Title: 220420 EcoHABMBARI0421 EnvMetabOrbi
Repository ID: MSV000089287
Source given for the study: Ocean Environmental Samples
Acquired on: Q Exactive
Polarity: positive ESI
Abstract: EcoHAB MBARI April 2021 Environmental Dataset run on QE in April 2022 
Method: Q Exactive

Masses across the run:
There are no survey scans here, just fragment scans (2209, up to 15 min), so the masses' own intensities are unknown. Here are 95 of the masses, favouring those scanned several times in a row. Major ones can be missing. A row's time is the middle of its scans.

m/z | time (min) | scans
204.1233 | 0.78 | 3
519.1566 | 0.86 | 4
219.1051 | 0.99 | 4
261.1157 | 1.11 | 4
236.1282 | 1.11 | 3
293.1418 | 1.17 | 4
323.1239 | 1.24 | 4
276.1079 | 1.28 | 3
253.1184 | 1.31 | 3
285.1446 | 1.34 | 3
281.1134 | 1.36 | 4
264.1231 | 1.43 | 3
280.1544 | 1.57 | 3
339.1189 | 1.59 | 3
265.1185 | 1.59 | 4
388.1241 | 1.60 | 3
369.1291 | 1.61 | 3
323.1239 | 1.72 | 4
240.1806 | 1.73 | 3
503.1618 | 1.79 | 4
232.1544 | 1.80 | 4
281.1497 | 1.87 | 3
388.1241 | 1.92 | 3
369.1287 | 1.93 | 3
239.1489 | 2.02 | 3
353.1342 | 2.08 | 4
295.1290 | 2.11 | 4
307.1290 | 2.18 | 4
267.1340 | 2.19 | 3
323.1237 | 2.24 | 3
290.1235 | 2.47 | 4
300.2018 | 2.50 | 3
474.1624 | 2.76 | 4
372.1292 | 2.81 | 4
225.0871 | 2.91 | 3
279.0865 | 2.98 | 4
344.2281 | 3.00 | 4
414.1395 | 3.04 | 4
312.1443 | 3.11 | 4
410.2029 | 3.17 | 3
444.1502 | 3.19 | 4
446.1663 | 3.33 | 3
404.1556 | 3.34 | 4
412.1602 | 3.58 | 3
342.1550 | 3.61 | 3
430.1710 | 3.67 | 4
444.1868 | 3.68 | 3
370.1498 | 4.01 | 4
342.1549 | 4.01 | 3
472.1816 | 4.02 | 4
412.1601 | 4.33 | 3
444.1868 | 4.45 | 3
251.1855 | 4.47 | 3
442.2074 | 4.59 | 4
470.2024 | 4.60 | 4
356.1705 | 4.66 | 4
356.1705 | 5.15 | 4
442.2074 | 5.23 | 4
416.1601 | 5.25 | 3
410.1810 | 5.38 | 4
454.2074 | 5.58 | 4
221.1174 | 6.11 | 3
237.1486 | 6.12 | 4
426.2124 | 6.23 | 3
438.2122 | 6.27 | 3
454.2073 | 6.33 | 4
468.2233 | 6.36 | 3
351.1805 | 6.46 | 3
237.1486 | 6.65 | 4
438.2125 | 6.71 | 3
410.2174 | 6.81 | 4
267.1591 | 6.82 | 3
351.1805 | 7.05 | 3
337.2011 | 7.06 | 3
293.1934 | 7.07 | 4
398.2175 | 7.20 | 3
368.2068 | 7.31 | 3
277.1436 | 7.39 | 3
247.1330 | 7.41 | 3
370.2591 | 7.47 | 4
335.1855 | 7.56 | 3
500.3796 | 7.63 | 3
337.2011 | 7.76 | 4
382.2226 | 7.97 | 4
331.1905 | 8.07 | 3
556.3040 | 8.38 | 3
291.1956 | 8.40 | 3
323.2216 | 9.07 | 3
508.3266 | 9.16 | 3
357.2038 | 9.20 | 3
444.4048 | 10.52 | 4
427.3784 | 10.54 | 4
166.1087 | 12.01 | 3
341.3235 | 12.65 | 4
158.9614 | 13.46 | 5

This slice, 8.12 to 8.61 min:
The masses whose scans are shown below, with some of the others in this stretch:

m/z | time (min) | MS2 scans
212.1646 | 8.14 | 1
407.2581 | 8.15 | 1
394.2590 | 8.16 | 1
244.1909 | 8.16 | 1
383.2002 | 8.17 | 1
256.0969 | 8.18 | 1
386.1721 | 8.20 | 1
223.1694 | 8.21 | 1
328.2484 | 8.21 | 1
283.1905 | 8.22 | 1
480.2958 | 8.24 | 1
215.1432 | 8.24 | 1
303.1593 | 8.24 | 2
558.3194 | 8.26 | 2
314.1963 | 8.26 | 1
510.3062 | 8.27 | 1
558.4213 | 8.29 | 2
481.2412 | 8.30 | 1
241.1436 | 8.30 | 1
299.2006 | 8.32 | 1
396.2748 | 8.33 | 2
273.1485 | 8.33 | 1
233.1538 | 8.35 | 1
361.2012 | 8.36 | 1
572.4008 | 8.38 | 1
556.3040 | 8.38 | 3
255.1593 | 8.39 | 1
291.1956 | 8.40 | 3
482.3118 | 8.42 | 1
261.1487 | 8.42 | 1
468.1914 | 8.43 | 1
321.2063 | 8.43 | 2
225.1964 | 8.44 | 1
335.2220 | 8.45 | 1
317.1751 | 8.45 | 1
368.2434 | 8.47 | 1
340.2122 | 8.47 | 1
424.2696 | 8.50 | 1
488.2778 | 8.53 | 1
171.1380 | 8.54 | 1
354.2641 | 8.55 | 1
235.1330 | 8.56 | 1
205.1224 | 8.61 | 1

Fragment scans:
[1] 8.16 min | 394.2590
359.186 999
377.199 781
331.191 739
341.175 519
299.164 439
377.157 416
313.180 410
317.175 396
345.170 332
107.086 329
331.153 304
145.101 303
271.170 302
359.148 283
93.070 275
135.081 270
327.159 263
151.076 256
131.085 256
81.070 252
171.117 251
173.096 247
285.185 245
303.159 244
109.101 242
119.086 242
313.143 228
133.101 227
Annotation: Likely formula C22H32O5 ([M+NH4]+, ion C22H36NO5+). Estimated probability 0.87.
Fragment ions:
- m/z 81.070 C6H9+
- m/z 93.070 C7H9+
- m/z 107.086 C8H11+
- m/z 109.101 C8H13+
- m/z 119.086 C9H11+
- m/z 131.085 C10H11+
- m/z 133.101 C10H13+
- m/z 135.081 C9H11O+
- m/z 145.101 C11H13+
- m/z 151.076 C9H11O2+
- m/z 171.117 C13H15+
- m/z 173.096 C12H13O+
- m/z 285.185 C19H25O2+
- m/z 299.164 C19H23O3+
- m/z 313.180 C20H25O3+
- m/z 317.175 C19H25O4+
- m/z 331.191 C20H27O4+

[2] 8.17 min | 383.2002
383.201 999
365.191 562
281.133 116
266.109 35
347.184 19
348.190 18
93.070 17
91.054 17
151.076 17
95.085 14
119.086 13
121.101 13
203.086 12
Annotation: Tentative composition C27H27O2+. Estimated probability 0.59.
Fragment ions:
- m/z 281.133 C22H17+ (C5H10O2 lost)
- m/z 365.191 C27H25O+ (H2O lost)
- m/z 383.201 C27H27O2+ precursor

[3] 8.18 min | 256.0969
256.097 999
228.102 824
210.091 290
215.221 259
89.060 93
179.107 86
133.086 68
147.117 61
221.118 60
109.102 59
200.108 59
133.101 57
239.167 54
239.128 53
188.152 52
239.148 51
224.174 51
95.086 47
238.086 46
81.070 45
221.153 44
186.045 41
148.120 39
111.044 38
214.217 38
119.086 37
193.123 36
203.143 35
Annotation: Likely formula C15H13NO3 ([M+H]+, ion C15H14NO3+). Estimated probability 0.81.
Fragment ions:
- m/z 81.070 C6H9+ (C9H5NO3 lost)
- m/z 111.044 C6H7O2+ (C9H7NO lost)
- m/z 119.086 C9H11+ (C6H3NO3 lost)
- m/z 200.108 C13H14NO+ (C2O2 lost)
- m/z 210.091 C14H12NO+ (CH2O2 lost)
- m/z 228.102 C14H14NO2+ (CO lost)
- m/z 238.086 C15H12NO2+ (H2O lost)
- m/z 256.097 C15H14NO3+ precursor

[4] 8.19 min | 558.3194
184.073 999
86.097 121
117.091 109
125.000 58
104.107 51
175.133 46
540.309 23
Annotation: A weak lead: LPC 20:5;O, C28H48NO8P, [M+H]+. Estimated probability 0.65.
Fragment ions:
- m/z 86.097 C5H12N+
- m/z 104.107 C5H14NO+
- m/z 117.091 C6H13O2+
- m/z 125.000 C2H6O4P+
- m/z 175.133 C9H19O3+
- m/z 184.073 C5H15NO4P+

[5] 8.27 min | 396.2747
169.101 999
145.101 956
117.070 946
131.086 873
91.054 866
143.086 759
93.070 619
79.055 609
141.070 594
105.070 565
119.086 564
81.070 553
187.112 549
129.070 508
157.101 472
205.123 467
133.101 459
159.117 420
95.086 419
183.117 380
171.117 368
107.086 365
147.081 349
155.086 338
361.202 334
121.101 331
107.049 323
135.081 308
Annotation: The ion is C22H38NO5+. Estimated probability 1.00.
Fragment ions:
- m/z 79.055 C6H7+
- m/z 81.070 C6H9+
- m/z 91.054 C7H7+
- m/z 93.070 C7H9+
- m/z 95.086 C7H11+
- m/z 105.070 C8H9+
- m/z 107.049 C7H7O+
- m/z 107.086 C8H11+
- m/z 117.070 C9H9+
- m/z 119.086 C9H11+
- m/z 121.101 C9H13+
- m/z 129.070 C10H9+
- m/z 131.086 C10H11+
- m/z 133.101 C10H13+
- m/z 135.081 C9H11O+
- m/z 141.070 C11H9+
- m/z 143.086 C11H11+
- m/z 145.101 C11H13+
- m/z 147.081 C10H11O+
- m/z 155.086 C12H11+
- m/z 157.101 C12H13+
- m/z 159.117 C12H15+
- m/z 169.101 C13H13+
- m/z 171.117 C13H15+
- m/z 183.117 C14H15+
- m/z 187.112 C13H15O+
- m/z 205.123 C13H17O2+ (C9H21NO3 lost)

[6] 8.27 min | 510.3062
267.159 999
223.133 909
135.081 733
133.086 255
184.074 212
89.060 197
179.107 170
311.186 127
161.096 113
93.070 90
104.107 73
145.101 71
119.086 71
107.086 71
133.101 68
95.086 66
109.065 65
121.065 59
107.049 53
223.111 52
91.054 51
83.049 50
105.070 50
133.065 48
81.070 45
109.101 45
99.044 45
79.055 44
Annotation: [M+NH4]+ of C27H40O8; a weak lead is CC(C)(c1ccc(OCCOCCOCCO)cc1)c1ccc(OCCOCCOCCO)cc1 or something close to it. Estimated probability 0.51.
Structure candidates for C27H40O8 [M+NH4]+, most likely first:
- CC(C)(c1ccc(OCCOCCOCCO)cc1)c1ccc(OCCOCCOCCO)cc1 (0.35)
- not listed (0.65)
Fragment ions:
- m/z 79.055 C6H7+
- m/z 81.070 C6H9+
- m/z 83.049 C5H7O+
- m/z 91.054 C7H7+
- m/z 93.070 C7H9+
- m/z 95.086 C7H11+
- m/z 99.044 C5H7O2+
- m/z 105.070 C8H9+
- m/z 107.049 C7H7O+
- m/z 107.086 C8H11+
- m/z 109.065 C7H9O+
- m/z 109.101 C8H13+
- m/z 119.086 C9H11+
- m/z 121.065 C8H9O+
- m/z 133.065 C9H9O+
- m/z 133.101 C10H13+
- m/z 135.081 C9H11O+
- m/z 145.101 C11H13+
- m/z 161.096 C11H13O+
- m/z 179.107 C11H15O2+
- m/z 223.111 C16H15O+
- m/z 223.133 C13H19O3+
- m/z 267.159 C15H23O4+
- m/z 311.186 C17H27O5+ (C10H17NO3 lost)

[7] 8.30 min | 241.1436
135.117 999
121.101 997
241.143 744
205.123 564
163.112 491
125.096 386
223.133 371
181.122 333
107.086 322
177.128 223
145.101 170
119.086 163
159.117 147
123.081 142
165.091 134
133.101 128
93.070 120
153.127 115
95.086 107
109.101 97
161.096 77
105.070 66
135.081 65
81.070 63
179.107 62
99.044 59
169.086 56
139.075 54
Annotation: Likely formula C13H20O4 ([M+H]+, ion C13H21O4+). Estimated probability 0.96.
Fragment ions:
- m/z 81.070 C6H9+ (C7H12O4 lost)
- m/z 93.070 C7H9+ (C6H12O4 lost)
- m/z 95.086 C7H11+ (C6H10O4 lost)
- m/z 99.044 C5H7O2+ (C8H14O2 lost)
- m/z 105.070 C8H9+ (C5H12O4 lost)
- m/z 107.086 C8H11+ (C5H10O4 lost)
- m/z 109.101 C8H13+ (C5H8O4 lost)
- m/z 119.086 C9H11+ (C4H10O4 lost)
- m/z 121.101 C9H13+ (C4H8O4 lost)
- m/z 123.081 C8H11O+ (C5H10O3 lost)
- m/z 125.096 C8H13O+ (C5H8O3 lost)
- m/z 133.101 C10H13+ (C3H8O4 lost)
- m/z 135.081 C9H11O+ (C4H10O3 lost)
- m/z 135.117 C10H15+ (C3H6O4 lost)
- m/z 139.075 C8H11O2+ (C5H10O2 lost)
- m/z 145.101 C11H13+
- m/z 153.127 C10H17O+ (C3H4O3 lost)
- m/z 159.117 C12H15+
- m/z 161.096 C11H13O+
- m/z 163.112 C11H15O+ (C2H6O3 lost)
- m/z 165.091 C10H13O2+ (C3H8O2 lost)
- m/z 169.086 C9H13O3+ (C4H8O lost)
- m/z 177.128 C12H17O+ (CH2O2 + H2O lost)
- m/z 179.107 C11H15O2+ (C2H6O2 lost)
- m/z 181.122 C11H17O2+ (C2H4O2 lost)
- m/z 205.123 C13H17O2+ (2 H2O lost)
- m/z 223.133 C13H19O3+ (H2O lost)
- m/z 241.143 C13H21O4+ precursor

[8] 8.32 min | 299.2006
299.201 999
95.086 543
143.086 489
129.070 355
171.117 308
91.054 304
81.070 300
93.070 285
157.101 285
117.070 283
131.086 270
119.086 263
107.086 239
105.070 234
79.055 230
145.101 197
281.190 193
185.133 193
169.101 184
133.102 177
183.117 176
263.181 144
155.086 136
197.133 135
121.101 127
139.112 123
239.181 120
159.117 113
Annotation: The ion is C20H27O2+. Estimated probability 1.00.
Fragment ions:
- m/z 79.055 C6H7+
- m/z 81.070 C6H9+
- m/z 91.054 C7H7+
- m/z 93.070 C7H9+
- m/z 95.086 C7H11+
- m/z 105.070 C8H9+ (C12H18O2 lost)
- m/z 107.086 C8H11+ (C12H16O2 lost)
- m/z 117.070 C9H9+ (C11H18O2 lost)
- m/z 119.086 C9H11+ (C11H16O2 lost)
- m/z 121.101 C9H13+ (C11H14O2 lost)
- m/z 129.070 C10H9+ (C10H18O2 lost)
- m/z 131.086 C10H11+ (C10H16O2 lost)
- m/z 133.102 C10H13+ (C10H14O2 lost)
- m/z 139.112 C9H15O+ (C11H12O lost)
- m/z 143.086 C11H11+ (C9H16O2 lost)
- m/z 145.101 C11H13+ (C9H14O2 lost)
- m/z 155.086 C12H11+ (C8H16O2 lost)
- m/z 157.101 C12H13+ (C8H14O2 lost)
- m/z 159.117 C12H15+ (C8H12O2 lost)
- m/z 169.101 C13H13+ (C7H14O2 lost)
- m/z 171.117 C13H15+ (C7H12O2 lost)
- m/z 183.117 C14H15+ (C6H12O2 lost)
- m/z 185.133 C14H17+ (C6H10O2 lost)
- m/z 197.133 C15H17+ (C5H10O2 lost)
- m/z 239.181 C18H23+ (C2H4O2 lost)
- m/z 281.190 C20H25O+ (H2O lost)
- m/z 299.201 C20H27O2+ precursor

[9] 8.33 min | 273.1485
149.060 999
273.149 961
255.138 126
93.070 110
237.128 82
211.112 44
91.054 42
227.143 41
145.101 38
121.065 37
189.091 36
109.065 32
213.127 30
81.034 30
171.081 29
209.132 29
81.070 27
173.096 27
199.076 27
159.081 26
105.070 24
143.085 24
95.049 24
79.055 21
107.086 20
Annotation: The ion is C17H21O3+. Estimated probability 0.99.
Fragment ions:
- m/z 91.054 C7H7+ (C10H14O3 lost)
- m/z 93.070 C7H9+ (C10H12O3 lost)
- m/z 149.060 C9H9O2+ (C8H12O lost)
- m/z 211.112 C15H15O+ (C2H6O2 lost)
- m/z 227.143 C16H19O+ (CH2O2 lost)
- m/z 237.128 C17H17O+ (2 H2O lost)
- m/z 255.138 C17H19O2+ (H2O lost)
- m/z 273.149 C17H21O3+ precursor

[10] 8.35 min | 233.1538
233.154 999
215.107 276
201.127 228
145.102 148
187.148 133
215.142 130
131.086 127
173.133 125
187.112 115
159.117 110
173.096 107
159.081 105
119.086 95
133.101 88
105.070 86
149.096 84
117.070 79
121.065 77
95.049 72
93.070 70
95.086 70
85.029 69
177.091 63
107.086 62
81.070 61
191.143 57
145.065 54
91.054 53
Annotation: The ion is C15H21O2+. Estimated probability 1.00.
Fragment ions:
- m/z 81.070 C6H9+ (C9H12O2 lost)
- m/z 85.029 C4H5O2+ (C11H16 lost)
- m/z 91.054 C7H7+ (C8H14O2 lost)
- m/z 93.070 C7H9+ (C8H12O2 lost)
- m/z 95.049 C6H7O+ (C9H14O lost)
- m/z 95.086 C7H11+ (C8H10O2 lost)
- m/z 105.070 C8H9+ (C7H12O2 lost)
- m/z 107.086 C8H11+ (C7H10O2 lost)
- m/z 117.070 C9H9+ (C6H12O2 lost)
- m/z 119.086 C9H11+ (C6H10O2 lost)
- m/z 121.065 C8H9O+ (C7H12O lost)
- m/z 131.086 C10H11+ (C5H10O2 lost)
- m/z 133.101 C10H13+ (C5H8O2 lost)
- m/z 145.065 C10H9O+ (C5H12O lost)
- m/z 145.102 C11H13+ (C4H8O2 lost)
- m/z 149.096 C10H13O+ (C5H8O lost)
- m/z 159.081 C11H11O+ (C4H10O lost)
- m/z 159.117 C12H15+ (C3H6O2 lost)
- m/z 173.096 C12H13O+ (C3H8O lost)
- m/z 173.133 C13H17+ (C2H4O2 lost)
- m/z 177.091 C11H13O2+ (C4H8 lost)
- m/z 187.112 C13H15O+ (C2H6O lost)
- m/z 187.148 C14H19+ (CH2O2 lost)
- m/z 191.143 C13H19O+ (C2H2O lost)
- m/z 201.127 C14H17O+ (CH4O lost)
- m/z 215.142 C15H19O+ (H2O lost)
- m/z 233.154 C15H21O2+ precursor

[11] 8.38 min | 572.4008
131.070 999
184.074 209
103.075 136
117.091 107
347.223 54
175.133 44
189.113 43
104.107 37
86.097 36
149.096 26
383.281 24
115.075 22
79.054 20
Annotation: Likely formula C27H54O11 ([M+NH4]+, ion C27H58NO11+). Estimated probability 0.94. Likely class: Organooxygen compounds.
Fragment ions:
- m/z 103.075 C5H11O2+
- m/z 117.091 C6H13O2+
- m/z 131.070 C6H11O3+
- m/z 175.133 C9H19O3+
- m/z 189.113 C9H17O4+

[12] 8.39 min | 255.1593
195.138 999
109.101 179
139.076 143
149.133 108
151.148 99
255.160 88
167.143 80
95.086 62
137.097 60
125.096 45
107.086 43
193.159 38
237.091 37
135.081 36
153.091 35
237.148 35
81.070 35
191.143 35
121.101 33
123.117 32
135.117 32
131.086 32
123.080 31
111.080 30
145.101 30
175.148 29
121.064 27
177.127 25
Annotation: The ion is C14H23O4+. Estimated probability 0.99.
Fragment ions:
- m/z 95.086 C7H11+ (C7H12O4 lost)
- m/z 107.086 C8H11+ (C6H12O4 lost)
- m/z 109.101 C8H13+ (C6H10O4 lost)
- m/z 125.096 C8H13O+ (C6H10O3 lost)
- m/z 137.097 C9H13O+ (C5H10O3 lost)
- m/z 139.076 C8H11O2+ (C6H12O2 lost)
- m/z 149.133 C11H17+ (C3H6O4 lost)
- m/z 151.148 C11H19+ (C3H4O4 lost)
- m/z 167.143 C11H19O+ (C3H4O3 lost)
- m/z 195.138 C12H19O2+ (C2H4O2 lost)
- m/z 255.160 C14H23O4+ precursor

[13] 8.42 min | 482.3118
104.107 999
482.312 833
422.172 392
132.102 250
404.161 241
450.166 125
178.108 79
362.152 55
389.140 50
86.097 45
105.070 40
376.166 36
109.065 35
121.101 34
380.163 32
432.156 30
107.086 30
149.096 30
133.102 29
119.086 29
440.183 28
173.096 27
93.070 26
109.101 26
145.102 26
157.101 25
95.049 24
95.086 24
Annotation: Tentative composition C26H44NO7+. This scan alone may not settle the call. Estimated probability 0.87.
Fragment ions:
- m/z 86.097 C5H12N+
- m/z 104.107 C5H14NO+
- m/z 132.102 C6H14NO2+
- m/z 178.108 C7H16NO4+
- m/z 482.312 C26H44NO7+ precursor

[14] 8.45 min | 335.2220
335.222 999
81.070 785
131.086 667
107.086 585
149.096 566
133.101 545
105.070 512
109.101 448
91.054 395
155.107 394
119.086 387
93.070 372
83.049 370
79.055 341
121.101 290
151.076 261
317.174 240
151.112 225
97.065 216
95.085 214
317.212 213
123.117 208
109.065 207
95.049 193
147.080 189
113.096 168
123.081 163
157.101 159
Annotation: The ion is C20H31O4+. Estimated probability 1.00.
Fragment ions:
- m/z 79.055 C6H7+
- m/z 81.070 C6H9+
- m/z 83.049 C5H7O+
- m/z 91.054 C7H7+
- m/z 93.070 C7H9+
- m/z 95.049 C6H7O+
- m/z 95.085 C7H11+
- m/z 97.065 C6H9O+
- m/z 105.070 C8H9+
- m/z 107.086 C8H11+
- m/z 109.065 C7H9O+
- m/z 109.101 C8H13+
- m/z 113.096 C7H13O+
- m/z 119.086 C9H11+
- m/z 121.101 C9H13+
- m/z 123.081 C8H11O+
- m/z 123.117 C9H15+
- m/z 131.086 C10H11+
- m/z 133.101 C10H13+
- m/z 147.080 C10H11O+ (C10H20O3 lost)
- m/z 149.096 C10H13O+ (C10H18O3 lost)
- m/z 151.076 C9H11O2+ (C11H20O2 lost)
- m/z 151.112 C10H15O+ (C10H16O3 lost)
- m/z 155.107 C9H15O2+ (C11H16O2 lost)
- m/z 157.101 C12H13+ (C8H18O4 lost)
- m/z 317.212 C20H29O3+ (H2O lost)
- m/z 335.222 C20H31O4+ precursor

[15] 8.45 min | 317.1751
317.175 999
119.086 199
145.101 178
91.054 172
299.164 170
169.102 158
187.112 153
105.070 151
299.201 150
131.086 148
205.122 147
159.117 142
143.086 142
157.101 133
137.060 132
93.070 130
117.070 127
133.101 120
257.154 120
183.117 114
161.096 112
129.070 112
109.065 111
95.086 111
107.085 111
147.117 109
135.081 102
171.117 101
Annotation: Tentative composition C19H25O4+. Estimated probability 0.65.
Fragment ions:
- m/z 91.054 C7H7+
- m/z 93.070 C7H9+
- m/z 95.086 C7H11+
- m/z 105.070 C8H9+
- m/z 107.085 C8H11+
- m/z 109.065 C7H9O+
- m/z 117.070 C9H9+
- m/z 119.086 C9H11+ (C10H14O4 lost)
- m/z 129.070 C10H9+ (C9H16O4 lost)
- m/z 131.086 C10H11+ (C9H14O4 lost)
- m/z 133.101 C10H13+ (C9H12O4 lost)
- m/z 135.081 C9H11O+ (C10H14O3 lost)
- m/z 137.060 C8H9O2+ (C11H16O2 lost)
- m/z 143.086 C11H11+ (C8H14O4 lost)
- m/z 145.101 C11H13+ (C8H12O4 lost)
- m/z 147.117 C11H15+ (C8H10O4 lost)
- m/z 157.101 C12H13+ (C7H12O4 lost)
- m/z 159.117 C12H15+ (C7H10O4 lost)
- m/z 161.096 C11H13O+ (C8H12O3 lost)
- m/z 169.102 C13H13+ (C6H12O4 lost)
- m/z 171.117 C13H15+ (C6H10O4 lost)
- m/z 183.117 C14H15+ (C5H10O4 lost)
- m/z 187.112 C13H15O+ (C6H10O3 lost)
- m/z 205.122 C13H17O2+ (C6H8O2 lost)
- m/z 257.154 C17H21O2+ (C2H4O2 lost)
- m/z 299.164 C19H23O3+ (H2O lost)
- m/z 317.175 C19H25O4+ precursor

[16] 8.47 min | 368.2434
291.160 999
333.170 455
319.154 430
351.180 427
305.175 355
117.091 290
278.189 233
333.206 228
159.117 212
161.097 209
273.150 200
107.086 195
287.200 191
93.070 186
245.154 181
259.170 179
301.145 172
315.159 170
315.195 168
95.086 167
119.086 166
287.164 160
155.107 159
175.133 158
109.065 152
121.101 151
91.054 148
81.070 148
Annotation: Likely formula C20H30O5 ([M+NH4]+, ion C20H34NO5+). Estimated probability 0.95.
Fragment ions:
- m/z 81.070 C6H9+
- m/z 91.054 C7H7+
- m/z 93.070 C7H9+
- m/z 95.086 C7H11+
- m/z 107.086 C8H11+
- m/z 109.065 C7H9O+
- m/z 117.091 C6H13O2+
- m/z 119.086 C9H11+
- m/z 121.101 C9H13+
- m/z 155.107 C9H15O2+
- m/z 159.117 C12H15+
- m/z 161.097 C11H13O+
- m/z 175.133 C9H19O3+ (C11H15NO2 lost)
- m/z 259.170 C17H23O2+
- m/z 273.150 C17H21O3+
- m/z 278.189 C17H26O3+•
- m/z 287.164 C18H23O3+
- m/z 287.200 C19H27O2+
- m/z 291.160 C17H23O4+
- m/z 305.175 C18H25O4+
- m/z 315.195 C20H27O3+ (2 H2O + NH3 lost)
- m/z 333.206 C20H29O4+ (H2O + NH3 lost)

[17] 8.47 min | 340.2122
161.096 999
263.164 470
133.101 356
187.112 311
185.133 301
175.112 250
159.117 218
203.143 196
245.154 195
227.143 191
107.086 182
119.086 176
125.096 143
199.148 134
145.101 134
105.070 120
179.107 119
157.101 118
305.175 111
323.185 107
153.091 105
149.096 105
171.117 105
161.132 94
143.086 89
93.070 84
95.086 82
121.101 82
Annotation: The ion is C18H30NO5+. Estimated probability 1.00.
Fragment ions:
- m/z 93.070 C7H9+
- m/z 95.086 C7H11+
- m/z 105.070 C8H9+
- m/z 107.086 C8H11+
- m/z 119.086 C9H11+
- m/z 121.101 C9H13+
- m/z 125.096 C8H13O+
- m/z 133.101 C10H13+
- m/z 143.086 C11H11+
- m/z 145.101 C11H13+ (C7H17NO5 lost)
- m/z 149.096 C10H13O+ (C8H17NO4 lost)
- m/z 153.091 C9H13O2+ (C9H17NO3 lost)
- m/z 157.101 C12H13+
- m/z 159.117 C12H15+ (C6H15NO5 lost)
- m/z 161.096 C11H13O+ (C7H17NO4 lost)
- m/z 161.132 C12H17+ (C6H13NO5 lost)
- m/z 171.117 C13H15+
- m/z 175.112 C12H15O+ (C6H15NO4 lost)
- m/z 179.107 C11H15O2+ (C7H15NO3 lost)
- m/z 185.133 C14H17+
- m/z 187.112 C13H15O+
- m/z 199.148 C15H19+
- m/z 203.143 C14H19O+ (C4H11NO4 lost)
- m/z 227.143 C16H19O+
- m/z 245.154 C16H21O2+
- m/z 263.164 C16H23O3+ (C2H7NO2 lost)
- m/z 305.175 C18H25O4+ (H2O + NH3 lost)
- m/z 323.185 C18H27O5+ (NH3 lost)

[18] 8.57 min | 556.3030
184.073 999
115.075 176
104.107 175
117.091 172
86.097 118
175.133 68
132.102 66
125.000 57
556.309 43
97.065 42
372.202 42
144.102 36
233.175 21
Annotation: The ion is C28H47NO8P+. Estimated probability 0.96.
Fragment ions:
- m/z 86.097 C5H12N+
- m/z 97.065 C6H9O+
- m/z 104.107 C5H14NO+
- m/z 115.075 C6H11O2+
- m/z 117.091 C6H13O2+
- m/z 125.000 C2H6O4P+
- m/z 132.102 C6H14NO2+
- m/z 175.133 C9H19O3+
- m/z 184.073 C5H15NO4P+
- m/z 556.309 C28H47NO8P+ precursor

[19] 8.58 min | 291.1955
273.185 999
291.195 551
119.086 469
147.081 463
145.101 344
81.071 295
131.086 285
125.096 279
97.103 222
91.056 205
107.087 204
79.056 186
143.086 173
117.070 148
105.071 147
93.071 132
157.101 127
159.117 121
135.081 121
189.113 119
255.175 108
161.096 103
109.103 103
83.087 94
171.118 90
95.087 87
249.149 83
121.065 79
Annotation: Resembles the [M+H-2H2O]+ spectrum of FA 18:2;O3 (m/z 293.2111); the precursor differs by -H2. Ion formula C18H27O3+. The formula is firmer than the structure.
Fragment ions:
- m/z 117.070 C9H9+ (C9H18O3 lost)
- m/z 119.086 C9H11+ (C9H16O3 lost)
- m/z 121.065 C8H9O+ (C10H18O2 lost)
- m/z 125.096 C8H13O+ (C10H14O2 lost)
- m/z 131.086 C10H11+ (C8H16O3 lost)
- m/z 135.081 C9H11O+ (C9H16O2 lost)
- m/z 143.086 C11H11+ (C7H16O3 lost)
- m/z 145.101 C11H13+ (C7H14O3 lost)
- m/z 147.081 C10H11O+ (C8H16O2 lost)
- m/z 157.101 C12H13+ (C6H14O3 lost)
- m/z 159.117 C12H15+ (C6H12O3 lost)
- m/z 161.096 C11H13O+ (C7H14O2 lost)
- m/z 255.175 C18H23O+ (2 H2O lost)
- m/z 273.185 C18H25O2+ (H2O lost)
- m/z 291.195 C18H27O3+ precursor

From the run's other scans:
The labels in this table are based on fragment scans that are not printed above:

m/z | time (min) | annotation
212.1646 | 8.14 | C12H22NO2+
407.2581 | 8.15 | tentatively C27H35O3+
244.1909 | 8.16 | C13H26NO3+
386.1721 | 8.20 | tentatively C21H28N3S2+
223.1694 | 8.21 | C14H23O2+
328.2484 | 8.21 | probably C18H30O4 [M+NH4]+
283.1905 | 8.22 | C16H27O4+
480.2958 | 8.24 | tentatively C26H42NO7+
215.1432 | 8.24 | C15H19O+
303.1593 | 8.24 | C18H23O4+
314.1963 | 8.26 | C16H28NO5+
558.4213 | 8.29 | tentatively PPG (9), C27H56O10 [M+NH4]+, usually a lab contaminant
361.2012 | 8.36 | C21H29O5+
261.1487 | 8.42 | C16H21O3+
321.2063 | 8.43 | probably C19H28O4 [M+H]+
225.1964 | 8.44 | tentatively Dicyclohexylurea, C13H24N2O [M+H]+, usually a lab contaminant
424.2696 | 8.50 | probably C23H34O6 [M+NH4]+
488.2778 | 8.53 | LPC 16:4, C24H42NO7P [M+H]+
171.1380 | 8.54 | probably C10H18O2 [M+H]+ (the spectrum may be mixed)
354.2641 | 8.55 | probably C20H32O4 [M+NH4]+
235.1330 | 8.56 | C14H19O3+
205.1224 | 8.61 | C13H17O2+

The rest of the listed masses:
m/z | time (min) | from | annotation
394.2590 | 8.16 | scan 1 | probably C22H32O5 [M+NH4]+
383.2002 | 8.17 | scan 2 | tentatively C27H27O2+
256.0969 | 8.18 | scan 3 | probably C15H13NO3 [M+H]+
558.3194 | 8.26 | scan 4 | tentatively LPC 20:5;O, C28H48NO8P [M+H]+
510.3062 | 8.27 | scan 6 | tentatively CC(C)(c1ccc(OCCOCCOCCO)cc1)c1ccc(OCCOCCOCCO)cc1 or an isomer, C27H40O8 [M+NH4]+, usually a lab contaminant
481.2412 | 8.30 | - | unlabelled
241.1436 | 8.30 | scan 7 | probably C13H20O4 [M+H]+
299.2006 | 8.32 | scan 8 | C20H27O2+
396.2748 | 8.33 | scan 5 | C22H38NO5+
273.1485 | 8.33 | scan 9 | C17H21O3+
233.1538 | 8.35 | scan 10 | C15H21O2+
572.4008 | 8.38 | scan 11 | probably C27H54O11 [M+NH4]+
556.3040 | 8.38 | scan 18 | C28H47NO8P+
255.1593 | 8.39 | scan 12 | C14H23O4+
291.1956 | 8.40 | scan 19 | C18H27O3+
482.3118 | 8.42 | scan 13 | tentatively C26H44NO7+
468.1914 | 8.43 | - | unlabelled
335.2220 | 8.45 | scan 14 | C20H31O4+
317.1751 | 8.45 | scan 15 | tentatively C19H25O4+
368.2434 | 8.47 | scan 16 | probably C20H30O5 [M+NH4]+
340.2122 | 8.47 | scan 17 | C18H30NO5+